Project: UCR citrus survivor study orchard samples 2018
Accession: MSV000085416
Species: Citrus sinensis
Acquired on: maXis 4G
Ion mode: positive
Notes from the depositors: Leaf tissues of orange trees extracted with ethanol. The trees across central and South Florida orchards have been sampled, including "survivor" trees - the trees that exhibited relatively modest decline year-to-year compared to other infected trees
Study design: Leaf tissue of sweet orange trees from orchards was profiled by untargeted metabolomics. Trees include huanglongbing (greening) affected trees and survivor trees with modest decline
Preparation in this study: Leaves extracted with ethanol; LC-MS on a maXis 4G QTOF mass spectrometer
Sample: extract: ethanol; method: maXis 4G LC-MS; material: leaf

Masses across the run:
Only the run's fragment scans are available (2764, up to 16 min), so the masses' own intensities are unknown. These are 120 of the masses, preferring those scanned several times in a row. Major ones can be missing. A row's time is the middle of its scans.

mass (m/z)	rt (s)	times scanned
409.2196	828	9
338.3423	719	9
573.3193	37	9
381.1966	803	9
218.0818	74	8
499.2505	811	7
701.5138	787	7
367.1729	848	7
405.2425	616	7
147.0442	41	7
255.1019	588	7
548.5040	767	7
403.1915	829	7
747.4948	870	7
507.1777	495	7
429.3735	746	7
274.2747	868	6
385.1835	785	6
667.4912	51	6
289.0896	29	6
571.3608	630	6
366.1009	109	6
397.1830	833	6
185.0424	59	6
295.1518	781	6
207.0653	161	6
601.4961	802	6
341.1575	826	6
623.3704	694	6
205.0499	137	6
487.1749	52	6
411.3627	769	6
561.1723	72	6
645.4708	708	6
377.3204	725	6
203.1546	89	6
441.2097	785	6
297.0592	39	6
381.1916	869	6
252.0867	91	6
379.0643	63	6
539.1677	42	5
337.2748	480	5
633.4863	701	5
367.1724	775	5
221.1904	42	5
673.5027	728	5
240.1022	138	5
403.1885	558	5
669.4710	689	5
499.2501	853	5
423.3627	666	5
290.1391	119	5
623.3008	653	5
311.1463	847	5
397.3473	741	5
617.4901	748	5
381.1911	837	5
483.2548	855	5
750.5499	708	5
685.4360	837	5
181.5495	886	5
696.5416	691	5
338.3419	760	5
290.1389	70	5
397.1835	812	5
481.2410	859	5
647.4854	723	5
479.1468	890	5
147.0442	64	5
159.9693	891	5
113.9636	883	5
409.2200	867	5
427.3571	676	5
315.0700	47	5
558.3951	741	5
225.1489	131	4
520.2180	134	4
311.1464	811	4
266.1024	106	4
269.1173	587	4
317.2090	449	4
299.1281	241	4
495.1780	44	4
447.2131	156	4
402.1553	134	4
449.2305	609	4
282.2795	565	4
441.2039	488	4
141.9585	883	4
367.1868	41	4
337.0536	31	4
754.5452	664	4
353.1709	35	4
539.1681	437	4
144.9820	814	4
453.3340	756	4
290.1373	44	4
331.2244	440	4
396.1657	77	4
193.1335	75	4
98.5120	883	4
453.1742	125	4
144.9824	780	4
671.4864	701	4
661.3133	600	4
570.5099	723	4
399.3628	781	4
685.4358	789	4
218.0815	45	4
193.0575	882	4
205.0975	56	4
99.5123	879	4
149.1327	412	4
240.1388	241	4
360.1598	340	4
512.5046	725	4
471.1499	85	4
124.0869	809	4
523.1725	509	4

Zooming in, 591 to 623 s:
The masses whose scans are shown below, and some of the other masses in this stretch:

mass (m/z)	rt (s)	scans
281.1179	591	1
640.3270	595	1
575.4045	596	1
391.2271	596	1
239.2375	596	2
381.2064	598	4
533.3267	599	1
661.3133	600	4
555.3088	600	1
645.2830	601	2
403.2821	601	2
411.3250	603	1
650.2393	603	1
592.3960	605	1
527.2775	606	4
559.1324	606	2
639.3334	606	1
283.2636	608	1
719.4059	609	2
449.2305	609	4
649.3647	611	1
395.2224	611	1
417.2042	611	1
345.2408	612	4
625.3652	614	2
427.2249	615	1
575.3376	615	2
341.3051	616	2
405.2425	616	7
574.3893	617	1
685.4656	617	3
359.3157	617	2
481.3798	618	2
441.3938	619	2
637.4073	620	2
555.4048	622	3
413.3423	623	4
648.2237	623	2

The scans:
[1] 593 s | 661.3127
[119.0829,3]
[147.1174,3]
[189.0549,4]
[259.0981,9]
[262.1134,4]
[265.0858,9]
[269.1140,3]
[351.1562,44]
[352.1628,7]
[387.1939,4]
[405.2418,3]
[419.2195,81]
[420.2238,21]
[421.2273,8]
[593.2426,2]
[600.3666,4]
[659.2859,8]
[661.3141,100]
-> Ion formula probably C40H46NaO7+. Estimated probability 0.53.
Peak formulas, by exact mass: 189.0549 = C11H9O3+; 265.0858 = C17H13O3+; 269.1140 = C15H18NaO3+; 351.1562 = C20H24NaO4+; 661.3141 = C40H46NaO7+ precursor

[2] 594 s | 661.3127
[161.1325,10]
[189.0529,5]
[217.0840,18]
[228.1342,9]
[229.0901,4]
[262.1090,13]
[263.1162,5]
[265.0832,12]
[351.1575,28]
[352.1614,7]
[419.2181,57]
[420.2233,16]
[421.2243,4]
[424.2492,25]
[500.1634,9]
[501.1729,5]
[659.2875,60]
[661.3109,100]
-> Ion formula probably C40H46NaO7+.

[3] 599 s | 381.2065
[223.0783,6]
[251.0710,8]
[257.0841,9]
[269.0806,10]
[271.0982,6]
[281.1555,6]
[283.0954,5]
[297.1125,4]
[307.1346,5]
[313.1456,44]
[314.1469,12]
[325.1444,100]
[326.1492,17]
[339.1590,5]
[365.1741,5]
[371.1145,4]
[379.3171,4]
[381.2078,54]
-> Likely Clausarin, C=CC(C)(C)c1cc2c(O)c3c(c(C(C)(C)C=C)c2oc1=O)OC(C)(C)C=C3 or a close isomer (C24H28O4, [M+H]+). Estimated probability 0.70. Class: Coumarins and derivatives. This scan alone may not settle the call.
Ranked candidates for C24H28O4 [M+H]+: 0.10 Clausarin, C=CC(C)(C)c1cc2c(O)c3c(c(C(C)(C)C=C)c2oc1=O)OC(C)(C)C=C3; 0.90 something else
Peak formulas, by exact mass: 251.0710 = C16H11O3+; 269.0806 = C16H13O4+; 283.0954 = C17H15O4+ loss of C7H14; 297.1125 = C18H17O4+ loss of C6H12; 325.1444 = C20H21O4+ loss of C4H8; 339.1590 = C21H23O4+ loss of C3H6; 365.1741 = C23H25O4+ loss of CH4; 381.2078 = C24H29O4+ precursor

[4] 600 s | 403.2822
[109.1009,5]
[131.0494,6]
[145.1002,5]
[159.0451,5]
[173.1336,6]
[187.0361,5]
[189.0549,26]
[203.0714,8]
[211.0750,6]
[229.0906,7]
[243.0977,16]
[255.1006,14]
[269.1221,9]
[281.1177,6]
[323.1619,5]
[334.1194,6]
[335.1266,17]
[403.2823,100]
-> Ion formula probably C23H40NaO4+. This ion alone may not settle the call.

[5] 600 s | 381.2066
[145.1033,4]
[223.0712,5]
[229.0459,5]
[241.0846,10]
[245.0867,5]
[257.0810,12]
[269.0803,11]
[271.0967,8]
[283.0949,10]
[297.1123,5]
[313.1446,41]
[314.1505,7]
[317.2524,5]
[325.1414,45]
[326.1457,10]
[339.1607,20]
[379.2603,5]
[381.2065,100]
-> Composition C24H29O4+; not identified further. This scan alone may not settle the call.

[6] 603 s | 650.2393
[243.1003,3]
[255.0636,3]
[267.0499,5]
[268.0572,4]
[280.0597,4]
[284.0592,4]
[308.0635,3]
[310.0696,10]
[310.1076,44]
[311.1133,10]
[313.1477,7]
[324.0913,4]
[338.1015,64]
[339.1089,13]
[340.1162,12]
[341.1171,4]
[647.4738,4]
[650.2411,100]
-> Likely formula C38H35NO9 ([M+H]+, ion C38H36NO9+). Estimated probability 0.73.
Peak formulas, by exact mass: 243.1003 = C15H15O3+; 267.0499 = C12H11O7+; 280.0597 = C16H10NO4+; 310.0696 = C17H12NO5+; 310.1076 = C18H16NO4+; 338.1015 = C19H16NO5+; 339.1089 = C16H19O8+; 340.1162 = C19H18NO5+; 650.2411 = C38H36NO9+ precursor

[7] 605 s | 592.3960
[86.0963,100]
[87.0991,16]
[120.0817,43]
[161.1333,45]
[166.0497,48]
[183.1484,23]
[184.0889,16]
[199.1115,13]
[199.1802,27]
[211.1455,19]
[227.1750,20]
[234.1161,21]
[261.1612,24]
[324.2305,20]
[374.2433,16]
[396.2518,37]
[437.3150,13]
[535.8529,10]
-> Low-mass fragments fit 86.0963 C5H12N+. Often a marker: 86.0963 (leucine or isoleucine immonium); isomers are possible. No confident formula. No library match.

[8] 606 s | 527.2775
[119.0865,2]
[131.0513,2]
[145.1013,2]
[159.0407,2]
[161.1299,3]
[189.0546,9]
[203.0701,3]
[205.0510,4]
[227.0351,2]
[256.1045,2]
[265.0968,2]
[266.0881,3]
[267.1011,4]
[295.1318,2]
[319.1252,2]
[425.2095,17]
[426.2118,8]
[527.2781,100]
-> Low-mass fragments fit 145.1013 C11H13+. No confident formula. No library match.

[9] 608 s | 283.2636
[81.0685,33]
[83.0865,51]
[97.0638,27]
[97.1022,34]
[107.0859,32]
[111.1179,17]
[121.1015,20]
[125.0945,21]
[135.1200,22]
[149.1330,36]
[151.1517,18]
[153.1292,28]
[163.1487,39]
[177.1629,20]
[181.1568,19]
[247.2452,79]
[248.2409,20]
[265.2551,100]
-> Composition C18H35O2+; not identified further.

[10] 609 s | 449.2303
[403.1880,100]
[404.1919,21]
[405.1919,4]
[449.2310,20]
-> Likely formula C26H34O5 ([M+Na]+, ion C26H34NaO5+). Estimated probability 0.82.
Peak formulas, by exact mass: 403.1880 = C24H28NaO4+ loss of C2H6O; 449.2310 = C26H34NaO5+ precursor

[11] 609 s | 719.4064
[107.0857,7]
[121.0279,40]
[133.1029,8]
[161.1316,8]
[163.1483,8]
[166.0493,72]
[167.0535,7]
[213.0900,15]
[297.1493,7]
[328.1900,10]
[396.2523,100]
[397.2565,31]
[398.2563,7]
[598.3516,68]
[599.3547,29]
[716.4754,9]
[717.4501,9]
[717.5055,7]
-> Low-mass fragments fit 163.1483 C12H19+, 161.1316 C12H17+, 107.0857 C8H11+. No confident formula. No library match.

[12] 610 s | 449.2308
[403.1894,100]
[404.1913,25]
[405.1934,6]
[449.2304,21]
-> Likely formula C26H34O5 ([M+Na]+, ion C26H34NaO5+). Estimated probability 0.82.
Peak formulas, by exact mass: 403.1894 = C24H28NaO4+ loss of C2H6O; 449.2304 = C26H34NaO5+ precursor

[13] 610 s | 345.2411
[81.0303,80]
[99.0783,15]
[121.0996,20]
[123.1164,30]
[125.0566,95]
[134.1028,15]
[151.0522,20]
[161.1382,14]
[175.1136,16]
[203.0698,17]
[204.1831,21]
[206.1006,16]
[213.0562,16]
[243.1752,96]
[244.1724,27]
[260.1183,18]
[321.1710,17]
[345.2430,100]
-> Low-mass fragments fit 123.1164 C9H15+. No confident formula. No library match.

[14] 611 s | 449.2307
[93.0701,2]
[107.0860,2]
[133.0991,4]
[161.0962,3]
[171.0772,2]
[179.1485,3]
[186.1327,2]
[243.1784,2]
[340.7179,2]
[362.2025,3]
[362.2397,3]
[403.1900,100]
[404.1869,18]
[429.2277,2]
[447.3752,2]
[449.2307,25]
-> Ion formula probably C26H34NaO5+. This scan alone may not settle the call.

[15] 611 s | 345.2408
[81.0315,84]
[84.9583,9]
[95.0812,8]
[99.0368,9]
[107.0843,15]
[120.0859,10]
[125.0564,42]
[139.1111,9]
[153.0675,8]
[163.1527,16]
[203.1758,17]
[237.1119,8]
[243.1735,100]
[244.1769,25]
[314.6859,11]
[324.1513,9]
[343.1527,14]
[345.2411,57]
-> Ion formula probably C20H34NaO3+. Estimated probability 0.67.
Peak formulas, by exact mass: 81.0315 = C3H6NaO+; 125.0564 = C5H10NaO2+; 139.1111 = C9H15O+; 243.1735 = C17H23O+; 345.2411 = C20H34NaO3+ precursor

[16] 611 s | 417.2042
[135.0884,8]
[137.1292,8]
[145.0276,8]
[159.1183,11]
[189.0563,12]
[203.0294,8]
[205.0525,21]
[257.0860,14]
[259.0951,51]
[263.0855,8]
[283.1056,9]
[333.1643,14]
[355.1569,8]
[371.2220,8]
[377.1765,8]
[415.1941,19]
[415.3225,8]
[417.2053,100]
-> Ion formula probably C25H30NaO4+. This ion alone may not settle the call.

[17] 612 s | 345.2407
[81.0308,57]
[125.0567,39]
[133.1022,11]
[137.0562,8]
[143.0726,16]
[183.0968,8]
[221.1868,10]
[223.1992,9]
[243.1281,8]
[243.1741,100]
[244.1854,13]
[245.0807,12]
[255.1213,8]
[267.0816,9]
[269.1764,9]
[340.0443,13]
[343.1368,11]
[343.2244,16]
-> Ion formula probably C20H34NaO3+. Estimated probability 0.82.
Peak formulas, by exact mass: 81.0308 = C3H6NaO+; 125.0567 = C5H10NaO2+; 221.1868 = C13H26NaO+; 243.1741 = C17H23O+

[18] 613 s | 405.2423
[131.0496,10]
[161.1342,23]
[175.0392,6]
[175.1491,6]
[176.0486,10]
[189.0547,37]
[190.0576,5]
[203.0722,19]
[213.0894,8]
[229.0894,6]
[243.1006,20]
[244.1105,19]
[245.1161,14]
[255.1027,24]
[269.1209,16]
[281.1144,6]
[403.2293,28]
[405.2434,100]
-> No confident formula. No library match.

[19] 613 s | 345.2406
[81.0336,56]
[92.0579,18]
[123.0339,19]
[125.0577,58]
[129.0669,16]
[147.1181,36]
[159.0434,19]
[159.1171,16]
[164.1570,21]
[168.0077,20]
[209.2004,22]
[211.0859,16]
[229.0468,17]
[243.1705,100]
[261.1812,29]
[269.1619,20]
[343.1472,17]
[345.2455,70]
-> Low-mass fragments fit 81.0336 C5H5O+. No confident formula. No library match.

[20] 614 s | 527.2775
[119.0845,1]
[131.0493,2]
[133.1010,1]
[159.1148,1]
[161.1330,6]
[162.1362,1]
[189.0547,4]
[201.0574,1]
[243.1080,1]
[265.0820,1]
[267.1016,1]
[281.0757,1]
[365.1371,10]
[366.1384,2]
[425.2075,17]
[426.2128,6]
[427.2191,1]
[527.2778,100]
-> Low-mass fragments fit 161.1330 C12H17+, 133.1010 C10H13+. No confident formula. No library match.

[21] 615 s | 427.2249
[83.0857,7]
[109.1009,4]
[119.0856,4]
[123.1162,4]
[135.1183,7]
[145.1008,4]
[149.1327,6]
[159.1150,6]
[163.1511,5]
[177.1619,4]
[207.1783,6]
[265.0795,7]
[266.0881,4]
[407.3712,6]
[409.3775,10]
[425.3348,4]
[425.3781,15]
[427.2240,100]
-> Low-mass fragments fit 149.1327 C11H17+, 145.1008 C11H13+, 123.1162 C9H15+, 119.0856 C9H11+, 109.1009 C8H13+, 83.0857 C6H11+. No confident formula. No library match.

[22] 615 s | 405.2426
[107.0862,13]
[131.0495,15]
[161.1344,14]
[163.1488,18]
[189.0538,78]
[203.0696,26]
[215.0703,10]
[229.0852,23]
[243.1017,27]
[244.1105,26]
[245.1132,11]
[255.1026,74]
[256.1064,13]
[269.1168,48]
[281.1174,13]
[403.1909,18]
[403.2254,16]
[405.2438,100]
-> Tentative formulas, best first: C27H33O3+ 0.75. If C27H33O3+: assigned ions: 281.1174 C18H17O3+, 269.1168 C17H17O3+, 255.1026 C16H15O3+, 243.1017 C15H15O3+, 229.0852 C14H13O3+, 215.0703 C13H11O3+, 203.0696 C12H11O3+, 189.0538 C11H9O3+, 163.1488 C12H19+, 131.0495 C9H7O+, 107.0862 C8H11+. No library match.

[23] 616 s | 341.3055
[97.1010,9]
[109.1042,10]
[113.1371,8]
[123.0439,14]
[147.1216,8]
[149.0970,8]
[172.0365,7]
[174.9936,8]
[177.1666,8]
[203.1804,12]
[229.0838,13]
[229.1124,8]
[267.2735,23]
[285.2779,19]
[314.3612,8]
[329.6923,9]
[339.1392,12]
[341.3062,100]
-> Ion formula probably C21H41O3+.

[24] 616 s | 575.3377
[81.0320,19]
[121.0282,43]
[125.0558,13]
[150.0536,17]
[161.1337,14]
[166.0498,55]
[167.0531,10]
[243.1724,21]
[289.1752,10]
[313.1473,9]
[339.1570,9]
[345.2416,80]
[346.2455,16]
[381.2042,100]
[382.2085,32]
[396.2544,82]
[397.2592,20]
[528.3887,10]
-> No confident formula. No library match.

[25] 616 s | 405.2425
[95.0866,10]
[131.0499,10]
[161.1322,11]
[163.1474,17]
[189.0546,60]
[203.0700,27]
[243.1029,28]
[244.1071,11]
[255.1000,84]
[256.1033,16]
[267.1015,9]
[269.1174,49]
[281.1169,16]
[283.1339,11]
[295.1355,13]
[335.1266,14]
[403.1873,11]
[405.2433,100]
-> Low-mass fragments fit 163.1474 C12H19+, 161.1322 C12H17+. No confident formula. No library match.

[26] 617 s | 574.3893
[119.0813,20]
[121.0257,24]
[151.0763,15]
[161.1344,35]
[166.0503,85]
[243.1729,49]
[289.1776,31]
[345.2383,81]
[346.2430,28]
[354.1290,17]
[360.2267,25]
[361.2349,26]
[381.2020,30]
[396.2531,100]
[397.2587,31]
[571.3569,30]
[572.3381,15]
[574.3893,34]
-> Low-mass fragments fit 119.0813 C4H11N2O2+. No confident formula. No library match.

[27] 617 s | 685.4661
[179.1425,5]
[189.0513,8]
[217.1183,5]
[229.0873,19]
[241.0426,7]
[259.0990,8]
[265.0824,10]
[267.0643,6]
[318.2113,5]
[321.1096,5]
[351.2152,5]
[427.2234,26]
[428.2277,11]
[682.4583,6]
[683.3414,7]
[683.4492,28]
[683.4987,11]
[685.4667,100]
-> No confident formula. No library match.

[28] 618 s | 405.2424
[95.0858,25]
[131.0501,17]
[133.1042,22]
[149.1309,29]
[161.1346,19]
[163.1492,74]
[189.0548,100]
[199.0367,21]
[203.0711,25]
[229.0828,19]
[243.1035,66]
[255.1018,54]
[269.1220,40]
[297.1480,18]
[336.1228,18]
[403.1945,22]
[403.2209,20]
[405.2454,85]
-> Low-mass fragments fit 95.0858 C7H11+. No confident formula. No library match.

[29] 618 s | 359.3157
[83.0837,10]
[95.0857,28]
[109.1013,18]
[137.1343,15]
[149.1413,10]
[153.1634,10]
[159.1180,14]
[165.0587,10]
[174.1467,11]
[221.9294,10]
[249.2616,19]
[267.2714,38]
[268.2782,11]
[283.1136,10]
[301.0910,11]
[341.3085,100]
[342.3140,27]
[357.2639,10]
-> Composition C21H43O4+; not identified further.

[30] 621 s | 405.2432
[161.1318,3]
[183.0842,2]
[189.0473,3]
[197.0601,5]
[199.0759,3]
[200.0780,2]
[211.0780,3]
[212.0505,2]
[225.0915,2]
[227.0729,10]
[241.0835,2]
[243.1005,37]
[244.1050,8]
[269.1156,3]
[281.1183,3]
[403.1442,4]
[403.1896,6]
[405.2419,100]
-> Low-mass fragments fit 161.1318 C12H17+. No confident formula. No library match.

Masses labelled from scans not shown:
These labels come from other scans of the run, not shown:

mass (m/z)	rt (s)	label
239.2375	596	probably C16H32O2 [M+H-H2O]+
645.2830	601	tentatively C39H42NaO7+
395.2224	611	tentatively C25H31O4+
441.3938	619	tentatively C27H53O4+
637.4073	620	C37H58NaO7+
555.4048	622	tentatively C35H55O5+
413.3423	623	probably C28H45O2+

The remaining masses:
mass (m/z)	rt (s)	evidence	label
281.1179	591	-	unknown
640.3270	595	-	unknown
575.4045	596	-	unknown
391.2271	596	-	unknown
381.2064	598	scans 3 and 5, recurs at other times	likely Clausarin or an isomer, C24H28O4 [M+H]+ (perhaps background, or a peak's tail)
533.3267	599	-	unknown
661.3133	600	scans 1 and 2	tentatively C40H46NaO7+
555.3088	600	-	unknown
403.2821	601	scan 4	tentatively C23H40NaO4+
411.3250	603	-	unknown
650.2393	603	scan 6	probably C38H35NO9 [M+H]+
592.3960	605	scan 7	unknown
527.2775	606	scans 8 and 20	unknown
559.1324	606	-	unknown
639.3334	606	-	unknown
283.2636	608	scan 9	probably C18H35O2+
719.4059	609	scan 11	unknown
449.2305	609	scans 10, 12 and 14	probably C26H34O5 [M+Na]+
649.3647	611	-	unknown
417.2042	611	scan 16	tentatively C25H30NaO4+
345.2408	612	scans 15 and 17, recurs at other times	tentatively C20H34NaO3+ (perhaps background, or a peak's tail)
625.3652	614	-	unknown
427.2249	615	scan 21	unknown
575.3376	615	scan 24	unknown
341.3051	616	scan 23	tentatively C21H41O3+
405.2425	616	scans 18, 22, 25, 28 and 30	unknown
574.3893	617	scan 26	unknown
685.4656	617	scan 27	unknown
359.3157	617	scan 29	probably C21H43O4+
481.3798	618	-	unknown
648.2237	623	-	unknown